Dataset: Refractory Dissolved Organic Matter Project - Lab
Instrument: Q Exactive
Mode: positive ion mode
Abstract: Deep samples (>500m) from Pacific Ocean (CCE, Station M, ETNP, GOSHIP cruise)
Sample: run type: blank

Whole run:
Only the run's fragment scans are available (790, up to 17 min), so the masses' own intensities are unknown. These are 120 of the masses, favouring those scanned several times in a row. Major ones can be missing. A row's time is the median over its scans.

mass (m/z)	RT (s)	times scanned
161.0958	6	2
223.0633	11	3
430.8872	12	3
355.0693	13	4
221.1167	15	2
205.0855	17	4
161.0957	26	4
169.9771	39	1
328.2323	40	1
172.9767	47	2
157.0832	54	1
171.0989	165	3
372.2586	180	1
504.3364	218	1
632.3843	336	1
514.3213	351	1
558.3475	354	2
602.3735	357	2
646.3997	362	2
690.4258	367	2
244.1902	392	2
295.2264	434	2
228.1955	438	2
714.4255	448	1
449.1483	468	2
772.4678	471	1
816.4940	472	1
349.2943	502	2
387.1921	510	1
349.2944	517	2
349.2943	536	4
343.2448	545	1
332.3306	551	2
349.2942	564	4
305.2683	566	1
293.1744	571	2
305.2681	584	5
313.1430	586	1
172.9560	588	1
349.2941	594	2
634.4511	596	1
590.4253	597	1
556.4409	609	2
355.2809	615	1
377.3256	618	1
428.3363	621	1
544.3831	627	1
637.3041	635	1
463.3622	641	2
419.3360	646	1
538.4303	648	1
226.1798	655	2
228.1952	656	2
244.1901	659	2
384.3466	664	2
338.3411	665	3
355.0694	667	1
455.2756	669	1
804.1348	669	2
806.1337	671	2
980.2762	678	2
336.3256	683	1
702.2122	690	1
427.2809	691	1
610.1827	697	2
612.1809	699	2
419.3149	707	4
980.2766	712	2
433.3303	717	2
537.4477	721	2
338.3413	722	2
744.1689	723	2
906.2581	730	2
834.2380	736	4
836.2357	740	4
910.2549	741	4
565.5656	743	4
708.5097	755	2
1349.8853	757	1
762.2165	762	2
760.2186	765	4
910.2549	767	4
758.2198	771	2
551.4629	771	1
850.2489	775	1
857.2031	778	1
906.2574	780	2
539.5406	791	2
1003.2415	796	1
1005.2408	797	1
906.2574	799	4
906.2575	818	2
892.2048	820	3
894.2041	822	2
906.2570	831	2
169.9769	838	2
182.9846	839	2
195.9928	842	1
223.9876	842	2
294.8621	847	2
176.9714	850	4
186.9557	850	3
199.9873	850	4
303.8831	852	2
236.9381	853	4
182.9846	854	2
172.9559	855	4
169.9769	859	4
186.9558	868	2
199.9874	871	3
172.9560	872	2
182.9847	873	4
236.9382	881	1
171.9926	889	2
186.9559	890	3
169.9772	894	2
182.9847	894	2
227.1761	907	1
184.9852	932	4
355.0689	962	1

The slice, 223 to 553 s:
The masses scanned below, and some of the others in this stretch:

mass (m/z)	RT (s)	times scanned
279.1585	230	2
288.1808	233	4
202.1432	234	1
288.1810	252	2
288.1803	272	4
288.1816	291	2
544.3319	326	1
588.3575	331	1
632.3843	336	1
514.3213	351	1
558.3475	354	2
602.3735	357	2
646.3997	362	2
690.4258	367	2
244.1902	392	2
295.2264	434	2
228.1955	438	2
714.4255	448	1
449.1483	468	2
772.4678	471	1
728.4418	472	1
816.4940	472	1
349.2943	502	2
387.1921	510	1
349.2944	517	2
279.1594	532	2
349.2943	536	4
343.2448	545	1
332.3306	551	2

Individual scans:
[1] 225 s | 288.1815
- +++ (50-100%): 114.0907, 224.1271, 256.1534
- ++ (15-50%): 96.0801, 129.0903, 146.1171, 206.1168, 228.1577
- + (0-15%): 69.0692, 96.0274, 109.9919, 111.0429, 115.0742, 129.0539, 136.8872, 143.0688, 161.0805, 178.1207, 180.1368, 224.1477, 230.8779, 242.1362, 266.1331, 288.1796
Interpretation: Likely formula C14H25NO5 ([M+H]+, ion C14H26NO5+). Class: Fatty Acyls.
Annotated peaks: 288.1796 C14H26NO5+ precursor; 256.1534 C13H22NO4+ (loss of CH4O); 228.1577 C12H22NO3+ (loss of C2H4O2); 224.1271 C12H18NO3+; 206.1168 C12H16NO2+; 180.1368 C11H18NO+ (loss of C3H8O4); 161.0805 C7H13O4+ (loss of C7H13NO); 146.1171 C7H16NO2+ (loss of C7H10O3); 143.0688 C7H11O3+ (loss of C7H15NO2); 129.0903 C7H13O2+ (loss of C7H13NO3); 129.0539 C6H9O3+ (loss of C8H17NO2); 114.0907 C6H12NO+ (loss of C8H14O4); 96.0801 C6H10N+ (loss of C8H16O5)
Chance of each structure for C14H25NO5 [M+H]+: COC(=O)CCCCCNC(=O)CCCCCC(=O)O (in silico): 0.10; COC(=O)CCCCCNC(=O)CCCCC(=O)OC (in silico): 0.05; none of these: 0.85

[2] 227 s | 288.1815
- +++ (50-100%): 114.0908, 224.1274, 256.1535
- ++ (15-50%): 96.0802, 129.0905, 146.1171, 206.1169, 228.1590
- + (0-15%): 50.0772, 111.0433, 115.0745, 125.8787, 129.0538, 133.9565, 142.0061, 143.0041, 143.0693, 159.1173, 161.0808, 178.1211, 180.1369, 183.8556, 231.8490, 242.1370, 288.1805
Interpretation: Likely formula C14H25NO5 ([M+H]+, ion C14H26NO5+). Class: Fatty Acyls.
Annotated peaks: 288.1805 C14H26NO5+ precursor; 256.1535 C13H22NO4+ (loss of CH4O); 228.1590 C12H22NO3+ (loss of C2H4O2); 224.1274 C12H18NO3+; 206.1169 C12H16NO2+; 180.1369 C11H18NO+ (loss of C3H8O4); 178.1211 C11H16NO+; 161.0808 C7H13O4+ (loss of C7H13NO); 146.1171 C7H16NO2+ (loss of C7H10O3); 143.0693 C7H11O3+ (loss of C7H15NO2); 129.0905 C7H13O2+ (loss of C7H13NO3); 129.0538 C6H9O3+ (loss of C8H17NO2); 115.0745 C6H11O2+ (loss of C8H15NO3); 114.0908 C6H12NO+ (loss of C8H14O4); 96.0802 C6H10N+ (loss of C8H16O5)
Chance of each structure for C14H25NO5 [M+H]+: COC(=O)CCCCCNC(=O)CCCCCC(=O)O (in silico): 0.10; COC(=O)CCCCCNC(=O)CCCCC(=O)OC (in silico): 0.05; none of these: 0.85

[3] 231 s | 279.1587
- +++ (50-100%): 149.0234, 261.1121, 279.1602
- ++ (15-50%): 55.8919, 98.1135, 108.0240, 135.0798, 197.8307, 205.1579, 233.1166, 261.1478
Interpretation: Ion formula C16H23O4+; adduct and structure open. Class: Benzene and substituted derivatives.
Annotated peaks: 279.1602 C16H23O4+ precursor; 261.1478 C16H21O3+ (loss of H2O); 233.1166 C14H17O3+ (loss of C2H6O); 205.1579 C14H21O+ (loss of C2H2O3); 149.0234 C8H5O3+ (loss of C8H18O); 135.0798 C9H11O+ (loss of C7H12O3)
Chance of each structure for C16H22O4 [M+H]+: Octyl hydrogen phthalate, CCCCCCCCOC(=O)c1ccccc1C(=O)O: 0.05; Diisobutyl phthalate, CC(C)COC(=O)c1ccccc1C(=O)OCC(C)C: 0.04; Dibutyl phthalate, CCCCOC(=O)c1ccccc1C(=O)OCCCC: 0.04; none of these: 0.87

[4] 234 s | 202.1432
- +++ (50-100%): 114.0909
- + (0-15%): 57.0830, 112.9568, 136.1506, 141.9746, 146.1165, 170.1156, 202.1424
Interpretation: Likely formula C10H19NO3 ([M+H]+, ion C10H20NO3+).
Annotated peaks: 202.1424 C10H20NO3+ precursor; 146.1165 C7H16NO2+ (loss of C3H4O); 114.0909 C6H12NO+ (loss of C4H8O2)
Chance of each structure for C10H19NO3 [M+H]+: methyl 6-(propanoylamino)hexanoate, CCC(=O)NCCCCCC(=O)OC: 0.12; none of these: 0.88

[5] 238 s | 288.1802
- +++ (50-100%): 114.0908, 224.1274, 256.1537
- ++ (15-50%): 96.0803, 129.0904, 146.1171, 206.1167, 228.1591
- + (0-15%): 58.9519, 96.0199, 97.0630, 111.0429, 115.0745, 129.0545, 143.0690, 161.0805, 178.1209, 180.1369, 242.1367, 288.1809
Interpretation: Likely formula C14H25NO5 ([M+H]+, ion C14H26NO5+). Class: Fatty Acyls.
Annotated peaks: 288.1809 C14H26NO5+ precursor; 256.1537 C13H22NO4+ (loss of CH4O); 228.1591 C12H22NO3+ (loss of C2H4O2); 224.1274 C12H18NO3+; 206.1167 C12H16NO2+; 180.1369 C11H18NO+ (loss of C3H8O4); 161.0805 C7H13O4+ (loss of C7H13NO); 146.1171 C7H16NO2+ (loss of C7H10O3); 143.0690 C7H11O3+ (loss of C7H15NO2); 129.0904 C7H13O2+ (loss of C7H13NO3); 129.0545 C6H9O3+ (loss of C8H17NO2); 114.0908 C6H12NO+ (loss of C8H14O4); 96.0803 C6H10N+ (loss of C8H16O5)
Chance of each structure for C14H25NO5 [M+H]+: COC(=O)CCCCCNC(=O)CCCCCC(=O)O (in silico): 0.10; COC(=O)CCCCCNC(=O)CCCCC(=O)OC (in silico): 0.05; none of these: 0.85

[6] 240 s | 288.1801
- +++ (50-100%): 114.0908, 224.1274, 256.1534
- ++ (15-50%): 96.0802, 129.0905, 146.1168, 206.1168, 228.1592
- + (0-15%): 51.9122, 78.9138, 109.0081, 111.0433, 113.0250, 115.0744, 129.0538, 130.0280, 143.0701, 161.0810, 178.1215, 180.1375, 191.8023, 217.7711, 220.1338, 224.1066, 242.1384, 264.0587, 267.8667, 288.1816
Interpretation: Likely formula C14H25NO5 ([M+H]+, ion C14H26NO5+). Class: Fatty Acyls.
Annotated peaks: 288.1816 C14H26NO5+ precursor; 256.1534 C13H22NO4+ (loss of CH4O); 228.1592 C12H22NO3+ (loss of C2H4O2); 224.1274 C12H18NO3+; 206.1168 C12H16NO2+; 161.0810 C7H13O4+ (loss of C7H13NO); 146.1168 C7H16NO2+ (loss of C7H10O3); 143.0701 C7H11O3+ (loss of C7H15NO2); 129.0905 C7H13O2+ (loss of C7H13NO3); 129.0538 C6H9O3+ (loss of C8H17NO2); 115.0744 C6H11O2+ (loss of C8H15NO3); 114.0908 C6H12NO+ (loss of C8H14O4); 96.0802 C6H10N+ (loss of C8H16O5)
Chance of each structure for C14H25NO5 [M+H]+: COC(=O)CCCCCNC(=O)CCCCCC(=O)O (in silico): 0.10; COC(=O)CCCCCNC(=O)CCCCC(=O)OC (in silico): 0.05; none of these: 0.85

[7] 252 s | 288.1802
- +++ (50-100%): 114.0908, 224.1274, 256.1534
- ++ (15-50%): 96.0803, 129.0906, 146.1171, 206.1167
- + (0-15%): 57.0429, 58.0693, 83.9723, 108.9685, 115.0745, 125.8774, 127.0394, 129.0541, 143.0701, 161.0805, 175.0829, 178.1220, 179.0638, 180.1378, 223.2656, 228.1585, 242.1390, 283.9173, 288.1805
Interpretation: Likely formula C14H25NO5 ([M+H]+, ion C14H26NO5+). Class: Fatty Acyls.
Annotated peaks: 288.1805 C14H26NO5+ precursor; 256.1534 C13H22NO4+ (loss of CH4O); 228.1585 C12H22NO3+ (loss of C2H4O2); 224.1274 C12H18NO3+; 206.1167 C12H16NO2+; 161.0805 C7H13O4+ (loss of C7H13NO); 146.1171 C7H16NO2+ (loss of C7H10O3); 143.0701 C7H11O3+ (loss of C7H15NO2); 129.0906 C7H13O2+ (loss of C7H13NO3); 129.0541 C6H9O3+ (loss of C8H17NO2); 115.0745 C6H11O2+ (loss of C8H15NO3); 114.0908 C6H12NO+ (loss of C8H14O4); 96.0803 C6H10N+ (loss of C8H16O5)
Chance of each structure for C14H25NO5 [M+H]+: COC(=O)CCCCCNC(=O)CCCCCC(=O)O (in silico): 0.10; COC(=O)CCCCCNC(=O)CCCCC(=O)OC (in silico): 0.05; none of these: 0.85

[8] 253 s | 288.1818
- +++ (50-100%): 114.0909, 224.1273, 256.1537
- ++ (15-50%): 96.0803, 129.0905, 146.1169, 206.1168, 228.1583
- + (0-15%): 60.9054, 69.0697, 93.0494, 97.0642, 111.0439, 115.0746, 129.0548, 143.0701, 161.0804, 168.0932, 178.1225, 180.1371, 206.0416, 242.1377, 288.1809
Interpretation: Likely formula C14H25NO5 ([M+H]+, ion C14H26NO5+). Class: Fatty Acyls.
Annotated peaks: 288.1809 C14H26NO5+ precursor; 256.1537 C13H22NO4+ (loss of CH4O); 228.1583 C12H22NO3+ (loss of C2H4O2); 224.1273 C12H18NO3+; 206.1168 C12H16NO2+; 180.1371 C11H18NO+ (loss of C3H8O4); 178.1225 C11H16NO+; 161.0804 C7H13O4+ (loss of C7H13NO); 146.1169 C7H16NO2+ (loss of C7H10O3); 143.0701 C7H11O3+ (loss of C7H15NO2); 129.0905 C7H13O2+ (loss of C7H13NO3); 129.0548 C6H9O3+ (loss of C8H17NO2); 115.0746 C6H11O2+ (loss of C8H15NO3); 114.0909 C6H12NO+ (loss of C8H14O4); 96.0803 C6H10N+ (loss of C8H16O5)
Chance of each structure for C14H25NO5 [M+H]+: COC(=O)CCCCCNC(=O)CCCCCC(=O)O (in silico): 0.10; COC(=O)CCCCCNC(=O)CCCCC(=O)OC (in silico): 0.05; none of these: 0.85

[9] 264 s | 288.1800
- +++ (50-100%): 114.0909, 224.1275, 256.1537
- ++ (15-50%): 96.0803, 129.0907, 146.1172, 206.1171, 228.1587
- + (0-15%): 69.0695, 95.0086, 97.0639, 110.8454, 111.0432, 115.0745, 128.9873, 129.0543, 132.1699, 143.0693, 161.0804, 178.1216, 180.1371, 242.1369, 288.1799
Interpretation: Likely formula C14H25NO5 ([M+H]+, ion C14H26NO5+). Class: Fatty Acyls.
Annotated peaks: 288.1799 C14H26NO5+ precursor; 256.1537 C13H22NO4+ (loss of CH4O); 228.1587 C12H22NO3+ (loss of C2H4O2); 224.1275 C12H18NO3+; 206.1171 C12H16NO2+; 180.1371 C11H18NO+ (loss of C3H8O4); 161.0804 C7H13O4+ (loss of C7H13NO); 146.1172 C7H16NO2+ (loss of C7H10O3); 143.0693 C7H11O3+ (loss of C7H15NO2); 129.0907 C7H13O2+ (loss of C7H13NO3); 129.0543 C6H9O3+ (loss of C8H17NO2); 114.0909 C6H12NO+ (loss of C8H14O4); 96.0803 C6H10N+ (loss of C8H16O5)
Chance of each structure for C14H25NO5 [M+H]+: COC(=O)CCCCCNC(=O)CCCCCC(=O)O (in silico): 0.10; COC(=O)CCCCCNC(=O)CCCCC(=O)OC (in silico): 0.05; none of these: 0.85

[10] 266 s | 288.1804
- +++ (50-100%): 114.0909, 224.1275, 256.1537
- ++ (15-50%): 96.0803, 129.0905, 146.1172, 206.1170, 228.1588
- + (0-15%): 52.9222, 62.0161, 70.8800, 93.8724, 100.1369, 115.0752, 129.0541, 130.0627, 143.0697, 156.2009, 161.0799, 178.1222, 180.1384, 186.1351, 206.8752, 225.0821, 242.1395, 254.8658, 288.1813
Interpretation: Likely formula C14H25NO5 ([M+H]+, ion C14H26NO5+). Class: Fatty Acyls.
Annotated peaks: 288.1813 C14H26NO5+ precursor; 256.1537 C13H22NO4+ (loss of CH4O); 228.1588 C12H22NO3+ (loss of C2H4O2); 224.1275 C12H18NO3+; 206.1170 C12H16NO2+; 180.1384 C11H18NO+ (loss of C3H8O4); 161.0799 C7H13O4+ (loss of C7H13NO); 146.1172 C7H16NO2+ (loss of C7H10O3); 143.0697 C7H11O3+ (loss of C7H15NO2); 129.0905 C7H13O2+ (loss of C7H13NO3); 129.0541 C6H9O3+ (loss of C8H17NO2); 115.0752 C6H11O2+ (loss of C8H15NO3); 114.0909 C6H12NO+ (loss of C8H14O4); 96.0803 C6H10N+ (loss of C8H16O5)
Chance of each structure for C14H25NO5 [M+H]+: COC(=O)CCCCCNC(=O)CCCCCC(=O)O (in silico): 0.10; COC(=O)CCCCCNC(=O)CCCCC(=O)OC (in silico): 0.05; none of these: 0.85

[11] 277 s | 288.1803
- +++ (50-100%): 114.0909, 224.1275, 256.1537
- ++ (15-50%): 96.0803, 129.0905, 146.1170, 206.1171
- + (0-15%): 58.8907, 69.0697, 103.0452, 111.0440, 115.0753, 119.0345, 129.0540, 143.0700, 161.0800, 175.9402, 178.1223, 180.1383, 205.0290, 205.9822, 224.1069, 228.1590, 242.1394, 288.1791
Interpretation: Likely formula C14H25NO5 ([M+H]+, ion C14H26NO5+). Class: Fatty Acyls.
Annotated peaks: 288.1791 C14H26NO5+ precursor; 256.1537 C13H22NO4+ (loss of CH4O); 228.1590 C12H22NO3+ (loss of C2H4O2); 224.1275 C12H18NO3+; 206.1171 C12H16NO2+; 180.1383 C11H18NO+ (loss of C3H8O4); 161.0800 C7H13O4+ (loss of C7H13NO); 146.1170 C7H16NO2+ (loss of C7H10O3); 143.0700 C7H11O3+ (loss of C7H15NO2); 129.0905 C7H13O2+ (loss of C7H13NO3); 129.0540 C6H9O3+ (loss of C8H17NO2); 114.0909 C6H12NO+ (loss of C8H14O4); 96.0803 C6H10N+ (loss of C8H16O5)
Chance of each structure for C14H25NO5 [M+H]+: COC(=O)CCCCCNC(=O)CCCCCC(=O)O (in silico): 0.10; COC(=O)CCCCCNC(=O)CCCCC(=O)OC (in silico): 0.05; none of these: 0.85

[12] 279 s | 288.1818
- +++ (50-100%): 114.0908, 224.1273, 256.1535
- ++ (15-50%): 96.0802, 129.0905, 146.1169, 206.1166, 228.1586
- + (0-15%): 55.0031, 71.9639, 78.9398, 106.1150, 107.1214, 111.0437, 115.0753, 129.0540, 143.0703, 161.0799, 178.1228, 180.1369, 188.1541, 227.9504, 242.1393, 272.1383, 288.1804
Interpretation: Likely formula C14H25NO5 ([M+H]+, ion C14H26NO5+). Class: Fatty Acyls.
Annotated peaks: 288.1804 C14H26NO5+ precursor; 256.1535 C13H22NO4+ (loss of CH4O); 228.1586 C12H22NO3+ (loss of C2H4O2); 224.1273 C12H18NO3+; 206.1166 C12H16NO2+; 180.1369 C11H18NO+ (loss of C3H8O4); 161.0799 C7H13O4+ (loss of C7H13NO); 146.1169 C7H16NO2+ (loss of C7H10O3); 143.0703 C7H11O3+ (loss of C7H15NO2); 129.0905 C7H13O2+ (loss of C7H13NO3); 129.0540 C6H9O3+ (loss of C8H17NO2); 114.0908 C6H12NO+ (loss of C8H14O4); 96.0802 C6H10N+ (loss of C8H16O5)
Chance of each structure for C14H25NO5 [M+H]+: COC(=O)CCCCCNC(=O)CCCCCC(=O)O (in silico): 0.10; COC(=O)CCCCCNC(=O)CCCCC(=O)OC (in silico): 0.05; none of these: 0.85

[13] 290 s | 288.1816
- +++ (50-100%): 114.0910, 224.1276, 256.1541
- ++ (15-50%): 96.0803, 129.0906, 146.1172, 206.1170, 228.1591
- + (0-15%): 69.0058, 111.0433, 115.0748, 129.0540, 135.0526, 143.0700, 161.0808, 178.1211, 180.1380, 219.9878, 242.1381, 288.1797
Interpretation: Likely formula C14H25NO5 ([M+H]+, ion C14H26NO5+). Class: Fatty Acyls.
Annotated peaks: 288.1797 C14H26NO5+ precursor; 256.1541 C13H22NO4+ (loss of CH4O); 242.1381 C12H20NO4+ (loss of C2H6O); 228.1591 C12H22NO3+ (loss of C2H4O2); 224.1276 C12H18NO3+; 206.1170 C12H16NO2+; 180.1380 C11H18NO+ (loss of C3H8O4); 178.1211 C11H16NO+; 161.0808 C7H13O4+ (loss of C7H13NO); 146.1172 C7H16NO2+ (loss of C7H10O3); 143.0700 C7H11O3+ (loss of C7H15NO2); 129.0906 C7H13O2+ (loss of C7H13NO3); 129.0540 C6H9O3+ (loss of C8H17NO2); 115.0748 C6H11O2+ (loss of C8H15NO3); 114.0910 C6H12NO+ (loss of C8H14O4); 96.0803 C6H10N+ (loss of C8H16O5)
Chance of each structure for C14H25NO5 [M+H]+: COC(=O)CCCCCNC(=O)CCCCCC(=O)O (in silico): 0.10; COC(=O)CCCCCNC(=O)CCCCC(=O)OC (in silico): 0.05; none of these: 0.85

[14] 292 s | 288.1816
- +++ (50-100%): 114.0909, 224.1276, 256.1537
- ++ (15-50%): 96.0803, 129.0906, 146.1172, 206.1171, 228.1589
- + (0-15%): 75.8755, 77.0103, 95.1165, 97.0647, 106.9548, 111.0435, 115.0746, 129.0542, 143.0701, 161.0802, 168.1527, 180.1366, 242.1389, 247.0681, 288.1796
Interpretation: Likely formula C14H25NO5 ([M+H]+, ion C14H26NO5+). Class: Fatty Acyls.
Annotated peaks: 288.1796 C14H26NO5+ precursor; 256.1537 C13H22NO4+ (loss of CH4O); 228.1589 C12H22NO3+ (loss of C2H4O2); 224.1276 C12H18NO3+; 206.1171 C12H16NO2+; 180.1366 C11H18NO+ (loss of C3H8O4); 161.0802 C7H13O4+ (loss of C7H13NO); 146.1172 C7H16NO2+ (loss of C7H10O3); 143.0701 C7H11O3+ (loss of C7H15NO2); 129.0906 C7H13O2+ (loss of C7H13NO3); 129.0542 C6H9O3+ (loss of C8H17NO2); 114.0909 C6H12NO+ (loss of C8H14O4); 111.0435 C6H7O2+ (loss of C8H19NO3); 96.0803 C6H10N+ (loss of C8H16O5)
Chance of each structure for C14H25NO5 [M+H]+: COC(=O)CCCCCNC(=O)CCCCCC(=O)O (in silico): 0.10; COC(=O)CCCCCNC(=O)CCCCC(=O)OC (in silico): 0.05; none of these: 0.85

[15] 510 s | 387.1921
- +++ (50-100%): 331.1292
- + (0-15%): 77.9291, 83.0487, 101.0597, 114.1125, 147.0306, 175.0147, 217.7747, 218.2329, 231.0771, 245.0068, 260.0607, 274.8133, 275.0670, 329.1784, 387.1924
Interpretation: Neutral losses: C4H8 to 331.1292. Formula candidates: C19H32O6P+ 0.50; C24H28NaO3+ 0.09. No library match.

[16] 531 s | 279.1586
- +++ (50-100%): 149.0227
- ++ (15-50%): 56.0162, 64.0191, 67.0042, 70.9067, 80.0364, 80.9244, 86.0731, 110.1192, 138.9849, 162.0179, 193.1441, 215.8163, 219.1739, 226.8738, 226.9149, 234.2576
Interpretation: Likely formula C16H22O4 ([M+H]+, ion C16H23O4+).

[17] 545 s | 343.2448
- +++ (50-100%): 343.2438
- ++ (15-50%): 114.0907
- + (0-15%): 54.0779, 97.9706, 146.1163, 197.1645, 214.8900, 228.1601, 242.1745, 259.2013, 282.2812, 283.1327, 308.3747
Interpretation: Ion formula C17H36NaO5+; adduct and structure open. Another ion of the same compound would help confirm this.

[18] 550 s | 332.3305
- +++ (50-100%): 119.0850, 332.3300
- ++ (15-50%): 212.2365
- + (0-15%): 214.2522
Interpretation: Likely dodecyl-[(4-ethylphenyl)methyl]-dimethylazanium, CCCCCCCCCCCC[N+](C)(C)Cc1ccc(CC)cc1 or a close isomer (C23H42N, [M]+). Class: Benzene and substituted derivatives.
Annotated peaks: 332.3300 C23H42N+ precursor; 214.2522 C14H32N+ (loss of C9H10); 212.2365 C14H30N+ (loss of C9H12); 119.0850 C9H11+

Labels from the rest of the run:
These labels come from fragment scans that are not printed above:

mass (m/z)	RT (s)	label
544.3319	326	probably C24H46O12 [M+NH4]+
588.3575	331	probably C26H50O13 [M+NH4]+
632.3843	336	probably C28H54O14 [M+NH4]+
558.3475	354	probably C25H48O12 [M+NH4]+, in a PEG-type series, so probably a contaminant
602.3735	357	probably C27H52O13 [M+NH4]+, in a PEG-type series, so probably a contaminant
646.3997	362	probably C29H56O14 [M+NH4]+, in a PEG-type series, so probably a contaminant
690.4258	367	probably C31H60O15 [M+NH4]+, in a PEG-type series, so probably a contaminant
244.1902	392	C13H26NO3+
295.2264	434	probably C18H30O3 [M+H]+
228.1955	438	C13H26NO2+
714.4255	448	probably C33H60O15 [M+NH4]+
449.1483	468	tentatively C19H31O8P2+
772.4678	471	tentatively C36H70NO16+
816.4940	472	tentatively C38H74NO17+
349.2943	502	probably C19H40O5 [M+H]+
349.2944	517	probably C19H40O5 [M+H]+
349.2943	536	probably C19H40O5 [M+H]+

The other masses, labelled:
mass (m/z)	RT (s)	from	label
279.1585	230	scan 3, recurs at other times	C16H23O4+ (perhaps background, or a peak's tail)
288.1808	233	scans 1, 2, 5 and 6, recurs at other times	probably C14H25NO5 [M+H]+ (perhaps background, or a peak's tail)
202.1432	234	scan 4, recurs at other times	probably C10H19NO3 [M+H]+ (perhaps background, or a peak's tail)
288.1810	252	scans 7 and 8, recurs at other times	probably C14H25NO5 [M+H]+ (perhaps background, or a peak's tail)
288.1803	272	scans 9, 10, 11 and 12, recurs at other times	probably C14H25NO5 [M+H]+ (perhaps background, or a peak's tail)
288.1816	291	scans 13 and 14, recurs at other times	probably C14H25NO5 [M+H]+ (perhaps background, or a peak's tail)
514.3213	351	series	likely a PEG-type polymer or detergent, one of a series with steps of C2H4O
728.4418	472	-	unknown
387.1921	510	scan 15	unknown
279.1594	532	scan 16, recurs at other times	probably C16H22O4 [M+H]+ (perhaps background, or a peak's tail)
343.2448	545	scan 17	probably C17H36NaO5+
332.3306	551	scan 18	likely dodecyl-[(4-ethylphenyl)methyl]-dimethylazanium or an isomer, C23H42N [M]+, usually a lab contaminant